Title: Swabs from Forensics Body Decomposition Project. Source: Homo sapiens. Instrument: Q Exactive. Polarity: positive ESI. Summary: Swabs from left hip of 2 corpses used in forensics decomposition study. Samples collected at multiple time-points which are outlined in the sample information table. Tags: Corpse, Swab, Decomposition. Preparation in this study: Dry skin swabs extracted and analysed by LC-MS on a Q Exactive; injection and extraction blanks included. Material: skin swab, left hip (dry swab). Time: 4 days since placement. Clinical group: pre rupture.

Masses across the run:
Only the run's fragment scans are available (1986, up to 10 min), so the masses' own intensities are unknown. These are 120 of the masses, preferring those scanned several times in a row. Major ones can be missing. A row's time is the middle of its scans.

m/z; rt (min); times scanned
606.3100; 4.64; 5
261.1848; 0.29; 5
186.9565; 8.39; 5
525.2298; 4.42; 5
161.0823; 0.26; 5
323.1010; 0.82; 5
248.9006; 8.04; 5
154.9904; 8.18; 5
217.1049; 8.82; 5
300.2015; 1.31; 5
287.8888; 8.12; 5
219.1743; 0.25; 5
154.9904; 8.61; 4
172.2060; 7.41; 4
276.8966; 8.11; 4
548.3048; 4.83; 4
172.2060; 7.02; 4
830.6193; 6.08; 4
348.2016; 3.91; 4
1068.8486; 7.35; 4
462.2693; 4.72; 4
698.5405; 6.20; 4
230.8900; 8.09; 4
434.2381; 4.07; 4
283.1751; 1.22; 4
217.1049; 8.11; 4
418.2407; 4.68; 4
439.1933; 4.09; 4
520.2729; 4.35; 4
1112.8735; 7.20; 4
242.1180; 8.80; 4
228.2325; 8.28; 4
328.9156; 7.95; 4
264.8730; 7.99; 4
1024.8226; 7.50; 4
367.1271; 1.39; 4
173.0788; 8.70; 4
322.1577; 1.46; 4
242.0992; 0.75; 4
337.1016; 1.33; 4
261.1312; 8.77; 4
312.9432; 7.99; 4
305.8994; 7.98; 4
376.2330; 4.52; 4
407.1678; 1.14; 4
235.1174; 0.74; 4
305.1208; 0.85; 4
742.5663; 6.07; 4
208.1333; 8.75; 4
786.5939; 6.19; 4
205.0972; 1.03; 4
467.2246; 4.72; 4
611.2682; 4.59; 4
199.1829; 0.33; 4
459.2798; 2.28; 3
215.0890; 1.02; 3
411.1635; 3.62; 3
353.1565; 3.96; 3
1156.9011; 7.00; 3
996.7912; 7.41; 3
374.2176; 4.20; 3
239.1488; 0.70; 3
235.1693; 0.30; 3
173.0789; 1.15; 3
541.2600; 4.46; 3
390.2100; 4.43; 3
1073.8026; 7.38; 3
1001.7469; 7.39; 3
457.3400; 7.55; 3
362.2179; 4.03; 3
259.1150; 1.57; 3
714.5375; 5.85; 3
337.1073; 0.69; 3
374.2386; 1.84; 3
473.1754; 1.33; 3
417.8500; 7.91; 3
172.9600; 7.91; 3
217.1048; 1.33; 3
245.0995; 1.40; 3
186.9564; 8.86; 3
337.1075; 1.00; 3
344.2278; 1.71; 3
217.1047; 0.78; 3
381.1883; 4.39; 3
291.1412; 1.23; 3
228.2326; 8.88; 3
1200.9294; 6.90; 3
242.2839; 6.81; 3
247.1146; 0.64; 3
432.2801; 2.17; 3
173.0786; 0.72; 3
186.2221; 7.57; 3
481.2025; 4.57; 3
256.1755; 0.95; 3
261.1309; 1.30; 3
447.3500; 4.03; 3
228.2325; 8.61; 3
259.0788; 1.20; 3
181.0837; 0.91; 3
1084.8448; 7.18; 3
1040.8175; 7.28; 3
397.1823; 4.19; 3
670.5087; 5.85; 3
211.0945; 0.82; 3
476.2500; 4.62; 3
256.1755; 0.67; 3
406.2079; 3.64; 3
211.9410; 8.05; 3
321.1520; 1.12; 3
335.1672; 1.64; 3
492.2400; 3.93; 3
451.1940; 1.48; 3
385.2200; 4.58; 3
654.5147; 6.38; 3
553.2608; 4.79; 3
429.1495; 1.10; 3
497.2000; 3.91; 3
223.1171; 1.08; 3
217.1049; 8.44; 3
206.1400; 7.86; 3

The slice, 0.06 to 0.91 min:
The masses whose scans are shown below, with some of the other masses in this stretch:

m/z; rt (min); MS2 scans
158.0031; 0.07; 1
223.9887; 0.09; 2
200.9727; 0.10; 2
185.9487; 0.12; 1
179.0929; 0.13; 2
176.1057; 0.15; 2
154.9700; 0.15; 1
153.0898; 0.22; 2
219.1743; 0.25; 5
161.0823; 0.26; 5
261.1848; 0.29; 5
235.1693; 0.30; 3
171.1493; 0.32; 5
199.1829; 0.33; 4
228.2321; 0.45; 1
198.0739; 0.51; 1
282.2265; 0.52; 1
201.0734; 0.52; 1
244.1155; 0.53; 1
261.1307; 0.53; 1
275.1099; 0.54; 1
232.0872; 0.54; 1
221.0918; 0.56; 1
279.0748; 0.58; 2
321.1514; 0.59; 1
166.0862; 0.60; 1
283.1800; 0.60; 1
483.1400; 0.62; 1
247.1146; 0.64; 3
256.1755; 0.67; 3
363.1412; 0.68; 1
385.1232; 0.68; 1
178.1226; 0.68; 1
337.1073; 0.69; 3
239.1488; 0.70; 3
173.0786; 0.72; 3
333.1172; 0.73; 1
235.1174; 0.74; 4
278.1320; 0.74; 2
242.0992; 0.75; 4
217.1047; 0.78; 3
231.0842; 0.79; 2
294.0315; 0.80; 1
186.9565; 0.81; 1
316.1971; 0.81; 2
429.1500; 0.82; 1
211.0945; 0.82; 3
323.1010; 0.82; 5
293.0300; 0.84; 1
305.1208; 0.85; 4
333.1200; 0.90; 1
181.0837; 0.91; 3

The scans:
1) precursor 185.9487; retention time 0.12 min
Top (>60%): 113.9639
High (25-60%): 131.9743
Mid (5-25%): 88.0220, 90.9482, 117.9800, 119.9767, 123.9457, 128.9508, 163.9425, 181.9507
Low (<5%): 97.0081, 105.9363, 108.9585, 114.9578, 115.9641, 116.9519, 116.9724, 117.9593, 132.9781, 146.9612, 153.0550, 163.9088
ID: Reads as inorganic or metal-containing ion. Estimated probability 0.80.

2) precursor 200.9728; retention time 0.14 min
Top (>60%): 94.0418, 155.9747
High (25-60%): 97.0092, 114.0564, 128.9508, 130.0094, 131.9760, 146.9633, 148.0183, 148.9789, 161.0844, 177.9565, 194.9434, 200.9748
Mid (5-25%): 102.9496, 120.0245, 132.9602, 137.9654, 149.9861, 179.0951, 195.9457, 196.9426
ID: Reads as inorganic or metal-containing ion. Estimated probability 0.80.

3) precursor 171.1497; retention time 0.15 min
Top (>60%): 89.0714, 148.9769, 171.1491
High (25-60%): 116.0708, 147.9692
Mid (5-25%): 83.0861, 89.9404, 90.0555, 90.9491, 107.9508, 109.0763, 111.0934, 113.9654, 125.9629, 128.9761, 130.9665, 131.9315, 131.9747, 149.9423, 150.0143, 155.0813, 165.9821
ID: Best ion formula, uncertain: C9H19N2O+. This scan alone may not settle the call. Some main peaks are unassigned, so the spectrum may be mixed.

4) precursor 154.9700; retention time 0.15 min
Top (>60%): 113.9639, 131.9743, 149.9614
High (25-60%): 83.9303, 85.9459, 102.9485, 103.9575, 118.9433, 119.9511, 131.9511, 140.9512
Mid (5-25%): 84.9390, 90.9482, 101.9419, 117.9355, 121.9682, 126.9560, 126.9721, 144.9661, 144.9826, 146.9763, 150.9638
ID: Reads as inorganic or metal-containing ion. Estimated probability 0.80.

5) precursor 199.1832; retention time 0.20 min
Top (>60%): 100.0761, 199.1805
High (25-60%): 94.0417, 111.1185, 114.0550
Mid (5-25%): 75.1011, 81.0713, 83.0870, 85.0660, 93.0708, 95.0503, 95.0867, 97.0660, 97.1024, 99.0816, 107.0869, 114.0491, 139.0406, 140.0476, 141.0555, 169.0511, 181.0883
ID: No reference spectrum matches. Formula: undetermined.

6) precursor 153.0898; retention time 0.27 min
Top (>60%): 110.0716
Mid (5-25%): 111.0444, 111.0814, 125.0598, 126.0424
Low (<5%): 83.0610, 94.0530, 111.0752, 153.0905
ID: C9H13O2+; most likely C9H12O2 as [M+H]+. No structure assigned.

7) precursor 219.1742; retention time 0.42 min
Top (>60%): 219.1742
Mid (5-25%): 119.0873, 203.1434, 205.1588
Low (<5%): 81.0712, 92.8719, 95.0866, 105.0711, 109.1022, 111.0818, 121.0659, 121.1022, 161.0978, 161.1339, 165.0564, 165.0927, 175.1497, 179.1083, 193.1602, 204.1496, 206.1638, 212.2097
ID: Best ion formula, uncertain: C15H23O+. Estimated probability 0.88.
Chance of each structure for C15H24O2 [M+H-H2O]+:
3,5-Di-tert-butyl-4-hydroxybenzyl alcohol, CC(C)(C)c1cc(CO)cc(C(C)(C)C)c1O: 49%
2,6-di-tert-butyl-4-methoxyphenol, COc1cc(C(C)(C)C)c(O)c(C(C)(C)C)c1: 7%
2,5-Di-tert-butyl-4-methoxyphenol, COc1cc(C(C)(C)C)c(O)cc1C(C)(C)C: 3%
something else: 41%
Annotated peaks:
95.0866 C7H11+ loss of C8H12O
105.0711 C8H9+ loss of C7H14O
109.1022 C8H13+ loss of C7H10O
121.0659 C8H9O+ loss of C7H14
121.1022 C9H13+ loss of C6H10O
203.1434 C14H19O+ loss of CH4
205.1588 C14H21O+ loss of CH2
219.1742 C15H23O+ (precursor)

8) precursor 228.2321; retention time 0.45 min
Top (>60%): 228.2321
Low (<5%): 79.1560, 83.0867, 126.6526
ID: The ion is C14H30NO+. This scan alone may not settle the call.

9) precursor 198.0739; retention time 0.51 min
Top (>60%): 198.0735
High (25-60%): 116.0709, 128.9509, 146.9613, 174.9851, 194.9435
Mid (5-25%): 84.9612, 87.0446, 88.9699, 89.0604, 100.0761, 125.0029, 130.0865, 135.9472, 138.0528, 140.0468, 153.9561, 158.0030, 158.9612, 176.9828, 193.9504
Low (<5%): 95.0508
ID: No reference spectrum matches. Formula: undetermined. Losses from the precursor: C2H4O2 to 138.0528. Small ions: 130.0865 C6H12NO2+, 116.0709 C5H10NO2+, 100.0761 C5H10NO+, 89.0604 C4H9O2+, 87.0446 C4H7O2+.

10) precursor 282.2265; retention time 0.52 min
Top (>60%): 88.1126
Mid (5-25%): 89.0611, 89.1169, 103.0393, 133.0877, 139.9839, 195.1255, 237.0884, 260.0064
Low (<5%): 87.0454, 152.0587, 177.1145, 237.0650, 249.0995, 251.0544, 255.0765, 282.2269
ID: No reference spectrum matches. Formula: undetermined. Small ions: 88.1126 C5H14N+.

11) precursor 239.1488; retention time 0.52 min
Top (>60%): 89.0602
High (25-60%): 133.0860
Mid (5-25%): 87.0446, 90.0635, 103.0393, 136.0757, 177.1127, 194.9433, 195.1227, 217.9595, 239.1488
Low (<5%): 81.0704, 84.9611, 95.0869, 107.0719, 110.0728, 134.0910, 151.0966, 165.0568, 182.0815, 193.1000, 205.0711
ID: [M+H]+ of C10H22O6, probably pentaethylene glycol, OCCOCCOCCOCCOCCO. Estimated probability 0.85.
Chance of each structure for C10H22O6 [M+H]+:
pentaethylene glycol, OCCOCCOCCOCCOCCO: 85%
something else: 15%
Annotated peaks:
81.0704 C6H9+
87.0446 C4H7O2+
89.0602 C4H9O2+ (*CCOCCO)
103.0393 C4H7O3+
151.0966 C6H15O4+ (*OCCOCCOCCO)
195.1227 C8H19O5+ loss of C2H4O
239.1488 C10H23O6+ (precursor)

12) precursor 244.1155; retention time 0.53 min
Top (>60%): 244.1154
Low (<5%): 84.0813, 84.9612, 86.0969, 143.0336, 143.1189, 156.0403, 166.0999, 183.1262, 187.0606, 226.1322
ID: Best ion formula, uncertain: C9H19NNaO5+. This ion alone may not settle the call. Estimated probability 0.63.
Annotated peaks:
84.0813 C5H10N+ loss of C4H9NaO5
86.0969 C5H12N+ loss of C4H7NaO5
143.0336 C6H7O4+
244.1154 C9H19NNaO5+ (precursor)

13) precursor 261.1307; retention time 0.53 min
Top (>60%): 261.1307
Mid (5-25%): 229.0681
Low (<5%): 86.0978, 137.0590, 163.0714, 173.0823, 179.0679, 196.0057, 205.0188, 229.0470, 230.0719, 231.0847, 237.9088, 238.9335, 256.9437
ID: The ion is C10H22NaO6+. This ion alone may not settle the call.

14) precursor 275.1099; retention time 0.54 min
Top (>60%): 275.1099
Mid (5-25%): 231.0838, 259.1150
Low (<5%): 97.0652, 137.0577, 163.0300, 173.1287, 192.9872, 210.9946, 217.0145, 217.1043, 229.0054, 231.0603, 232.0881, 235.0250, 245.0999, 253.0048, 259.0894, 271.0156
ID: Best ion formula, uncertain: C10H20NaO7+. This scan alone may not settle the call.

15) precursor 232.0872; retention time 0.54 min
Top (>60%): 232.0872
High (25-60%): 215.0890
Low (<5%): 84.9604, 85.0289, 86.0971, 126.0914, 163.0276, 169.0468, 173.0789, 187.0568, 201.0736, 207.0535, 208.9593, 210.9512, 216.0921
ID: The ion is C8H16NaO6+. What was isolated is the M+1 isotope of that ion.

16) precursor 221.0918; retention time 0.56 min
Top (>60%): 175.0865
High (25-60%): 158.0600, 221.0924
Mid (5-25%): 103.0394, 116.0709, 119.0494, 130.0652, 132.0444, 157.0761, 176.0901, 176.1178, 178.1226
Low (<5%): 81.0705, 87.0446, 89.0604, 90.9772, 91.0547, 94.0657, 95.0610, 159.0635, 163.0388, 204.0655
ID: Tentatively Oxindolylalanine, NC(CC1C(=O)Nc2ccccc21)C(=O)O (C11H12N2O3, [M+H]+). Estimated probability 0.60.
Chance of each structure for C11H12N2O3 [M+H]+:
Oxindolylalanine, NC(CC1C(=O)Nc2ccccc21)C(=O)O: 60%
O=C(O)C1CC2c3ccccc3NOC2N1: 4%
2-(3-amino-2-oxo-3,4-dihydro-1H-quinolin-4-yl)acetic acid, NC1C(=O)Nc2ccccc2C1CC(=O)O: 4%
O=C(O)C1CC2(O)c3ccccc3NC2N1: 3%
something else: 29%
Annotated peaks:
81.0705 C6H9+ loss of C5H4N2O3
103.0394 C4H7O3+ loss of C7H6N2
116.0709 C5H10NO2+ loss of C6H3NO
119.0494 C8H7O+ loss of C3H6N2O2
130.0652 C9H8N+ loss of C2H5NO3
132.0444 C8H6NO+ loss of C3H7NO2
157.0761 C10H9N2+ loss of CH2O2 + H2O
158.0600 C10H8NO+ loss of CH5NO2
163.0388 C9H7O3+ loss of C2H6N2
175.0865 C10H11N2O+ loss of CH2O2
204.0655 C11H10NO3+ loss of NH3
221.0924 C11H13N2O3+ (precursor)

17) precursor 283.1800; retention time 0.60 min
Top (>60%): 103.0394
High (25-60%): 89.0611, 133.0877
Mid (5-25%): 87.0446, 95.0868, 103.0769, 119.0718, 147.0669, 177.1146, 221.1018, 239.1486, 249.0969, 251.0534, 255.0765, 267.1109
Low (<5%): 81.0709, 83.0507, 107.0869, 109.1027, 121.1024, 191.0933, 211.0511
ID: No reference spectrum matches. Formula: undetermined.

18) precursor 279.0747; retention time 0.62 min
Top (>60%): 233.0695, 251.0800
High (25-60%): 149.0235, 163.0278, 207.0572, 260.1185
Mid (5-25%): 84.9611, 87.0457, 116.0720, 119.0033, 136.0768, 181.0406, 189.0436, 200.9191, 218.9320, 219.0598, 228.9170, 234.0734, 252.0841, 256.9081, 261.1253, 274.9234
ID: Likely calcium adduct ion: CaC9H19O7+. Estimated probability 0.51.

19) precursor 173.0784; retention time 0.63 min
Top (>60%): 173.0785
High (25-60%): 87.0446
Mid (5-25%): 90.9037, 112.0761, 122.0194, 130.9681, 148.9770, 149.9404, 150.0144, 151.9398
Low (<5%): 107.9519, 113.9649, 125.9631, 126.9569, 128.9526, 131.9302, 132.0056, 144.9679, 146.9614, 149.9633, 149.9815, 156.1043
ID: Best ion formula, uncertain: C6H14NaO4+. This spectrum alone may not be enough to confirm it.

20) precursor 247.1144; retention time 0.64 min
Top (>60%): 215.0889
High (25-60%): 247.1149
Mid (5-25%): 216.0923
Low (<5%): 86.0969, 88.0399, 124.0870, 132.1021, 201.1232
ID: Best ion formula, uncertain: C9H20NaO6+. This scan alone may not settle the call. Estimated probability 0.67.
Annotated peaks:
215.0889 C8H16NaO5+ loss of CH4O
247.1149 C9H20NaO6+ (precursor)

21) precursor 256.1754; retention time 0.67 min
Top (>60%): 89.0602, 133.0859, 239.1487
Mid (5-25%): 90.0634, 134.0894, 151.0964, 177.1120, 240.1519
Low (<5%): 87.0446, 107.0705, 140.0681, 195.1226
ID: Appears at about the same time as scan 11, and the two masses fit one molecule, C10H22O6, as [M+H]+ there and [M+NH4]+ here. [M+NH4]+ of C10H22O6: pentaethylene glycol, OCCOCCOCCOCCOCCO. Estimated probability 0.91.
Chance of each structure for C10H22O6 [M+NH4]+:
pentaethylene glycol, OCCOCCOCCOCCOCCO: 91%
something else: 9%
Annotated peaks:
89.0602 C4H9O2+ (*CCOCCO)
151.0964 C6H15O4+ (*OCCOCCOCCO)
195.1226 C8H19O5+ (*OCCOCCOCCOCCO)
239.1487 C10H23O6+ loss of NH3

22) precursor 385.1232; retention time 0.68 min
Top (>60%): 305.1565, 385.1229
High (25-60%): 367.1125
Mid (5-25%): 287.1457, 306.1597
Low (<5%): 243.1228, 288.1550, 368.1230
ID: [M+Na]+ of C12H27O10P, probably hexaethylene glycol monophosphate, O=P(O)(O)OCCOCCOCCOCCOCCOCCO. Estimated probability 0.72.
Chance of each structure for C12H27O10P [M+Na]+:
hexaethylene glycol monophosphate, O=P(O)(O)OCCOCCOCCOCCOCCOCCO: 72%
something else: 28%
Annotated peaks:
305.1565 C12H26NaO7+ loss of HPO3
367.1125 C12H25NaO9P+ loss of H2O
385.1229 C12H27NaO10P+ (precursor)

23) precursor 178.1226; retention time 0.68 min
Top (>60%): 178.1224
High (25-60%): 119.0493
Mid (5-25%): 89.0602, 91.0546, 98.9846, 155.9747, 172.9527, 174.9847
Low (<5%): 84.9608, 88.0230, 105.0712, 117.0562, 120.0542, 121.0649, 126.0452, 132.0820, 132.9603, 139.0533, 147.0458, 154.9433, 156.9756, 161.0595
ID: The ion is C11H16NO+.

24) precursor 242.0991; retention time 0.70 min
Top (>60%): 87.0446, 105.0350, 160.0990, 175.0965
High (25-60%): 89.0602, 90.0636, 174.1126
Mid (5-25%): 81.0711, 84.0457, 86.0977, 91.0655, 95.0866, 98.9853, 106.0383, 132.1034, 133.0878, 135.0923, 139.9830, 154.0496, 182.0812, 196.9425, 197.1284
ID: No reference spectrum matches. Formula: undetermined. Small ions: 89.0602 C4H9O2+, 87.0446 C4H7O2+.

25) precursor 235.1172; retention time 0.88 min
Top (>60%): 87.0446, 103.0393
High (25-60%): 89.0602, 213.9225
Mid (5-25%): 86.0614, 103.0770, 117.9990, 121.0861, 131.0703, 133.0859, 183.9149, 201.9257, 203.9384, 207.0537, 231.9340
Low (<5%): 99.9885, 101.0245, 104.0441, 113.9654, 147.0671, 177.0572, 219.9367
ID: C10H19O6+; most likely C10H18O6 as [M+H]+. No structure assigned. Estimated probability 0.77.
Annotated peaks:
87.0446 C4H7O2+ loss of C6H12O4
89.0602 C4H9O2+ loss of C6H10O4
101.0245 C4H5O3+ loss of C6H14O3
103.0393 C4H7O3+ loss of C6H12O3
121.0861 C5H13O3+ loss of C5H6O3
131.0703 C6H11O3+ loss of C4H8O3

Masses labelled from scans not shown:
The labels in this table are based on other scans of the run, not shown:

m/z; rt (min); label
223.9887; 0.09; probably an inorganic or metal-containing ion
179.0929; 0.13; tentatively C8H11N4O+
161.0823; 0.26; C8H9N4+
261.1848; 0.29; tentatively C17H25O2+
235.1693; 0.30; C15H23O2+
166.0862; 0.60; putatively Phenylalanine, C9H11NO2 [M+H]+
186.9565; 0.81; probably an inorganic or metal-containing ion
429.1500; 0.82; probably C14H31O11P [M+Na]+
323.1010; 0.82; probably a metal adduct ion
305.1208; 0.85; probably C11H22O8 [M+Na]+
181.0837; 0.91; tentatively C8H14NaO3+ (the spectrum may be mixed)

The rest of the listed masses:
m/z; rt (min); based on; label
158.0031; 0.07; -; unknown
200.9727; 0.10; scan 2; probably an inorganic or metal-containing ion
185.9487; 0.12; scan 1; probably an inorganic or metal-containing ion
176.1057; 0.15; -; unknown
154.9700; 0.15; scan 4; probably an inorganic or metal-containing ion
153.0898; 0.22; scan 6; probably C9H12O2 [M+H]+
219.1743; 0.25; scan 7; tentatively C15H23O+
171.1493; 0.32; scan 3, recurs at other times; tentatively C9H19N2O+ (the spectrum may be mixed) (perhaps background, or a peak's tail)
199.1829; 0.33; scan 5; unknown
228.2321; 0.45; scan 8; probably C14H30NO+
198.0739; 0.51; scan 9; unknown
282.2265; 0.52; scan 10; unknown
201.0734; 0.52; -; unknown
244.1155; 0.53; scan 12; tentatively C9H19NNaO5+
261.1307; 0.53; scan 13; probably C10H22NaO6+
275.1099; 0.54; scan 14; tentatively C10H20NaO7+
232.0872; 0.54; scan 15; perhaps an isotope peak of C8H16NaO6+
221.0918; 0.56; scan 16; tentatively Oxindolylalanine, C11H12N2O3 [M+H]+
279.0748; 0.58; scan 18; probably a calcium adduct ion
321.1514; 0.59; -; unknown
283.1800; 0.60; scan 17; unknown
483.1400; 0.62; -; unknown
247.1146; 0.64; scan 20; tentatively C9H20NaO6+
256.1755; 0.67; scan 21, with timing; probably [M+NH4]+ of the molecule that gives 239.1488 (likely pentaethylene glycol), usually a lab contaminant
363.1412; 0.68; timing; probably [M+H]+ of the molecule that gives 385.1232 (likely hexaethylene glycol monophosphate), usually a lab contaminant
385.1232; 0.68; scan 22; likely hexaethylene glycol monophosphate, C12H27O10P [M+Na]+, usually a lab contaminant
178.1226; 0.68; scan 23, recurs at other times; probably C11H16NO+ (perhaps background, or a peak's tail)
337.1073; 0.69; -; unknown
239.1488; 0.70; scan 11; likely pentaethylene glycol, C10H22O6 [M+H]+, usually a lab contaminant
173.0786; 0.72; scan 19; tentatively C6H14NaO4+
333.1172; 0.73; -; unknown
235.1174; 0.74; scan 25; probably C10H18O6 [M+H]+
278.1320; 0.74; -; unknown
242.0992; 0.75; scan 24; unknown
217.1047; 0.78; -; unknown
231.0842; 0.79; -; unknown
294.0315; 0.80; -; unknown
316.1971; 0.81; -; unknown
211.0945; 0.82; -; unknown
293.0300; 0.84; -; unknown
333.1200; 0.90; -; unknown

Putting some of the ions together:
- At 0.68 min, 2 masses probably come from one molecule, likely hexaethylene glycol monophosphate (C12H27O10P), usually a lab contaminant: 385.1232 [M+Na]+ and 363.1412 [M+H]+.
- At 0.70 min, 2 masses probably come from one molecule, likely pentaethylene glycol (C10H22O6), usually a lab contaminant: 239.1488 [M+H]+ and 256.1755 [M+NH4]+.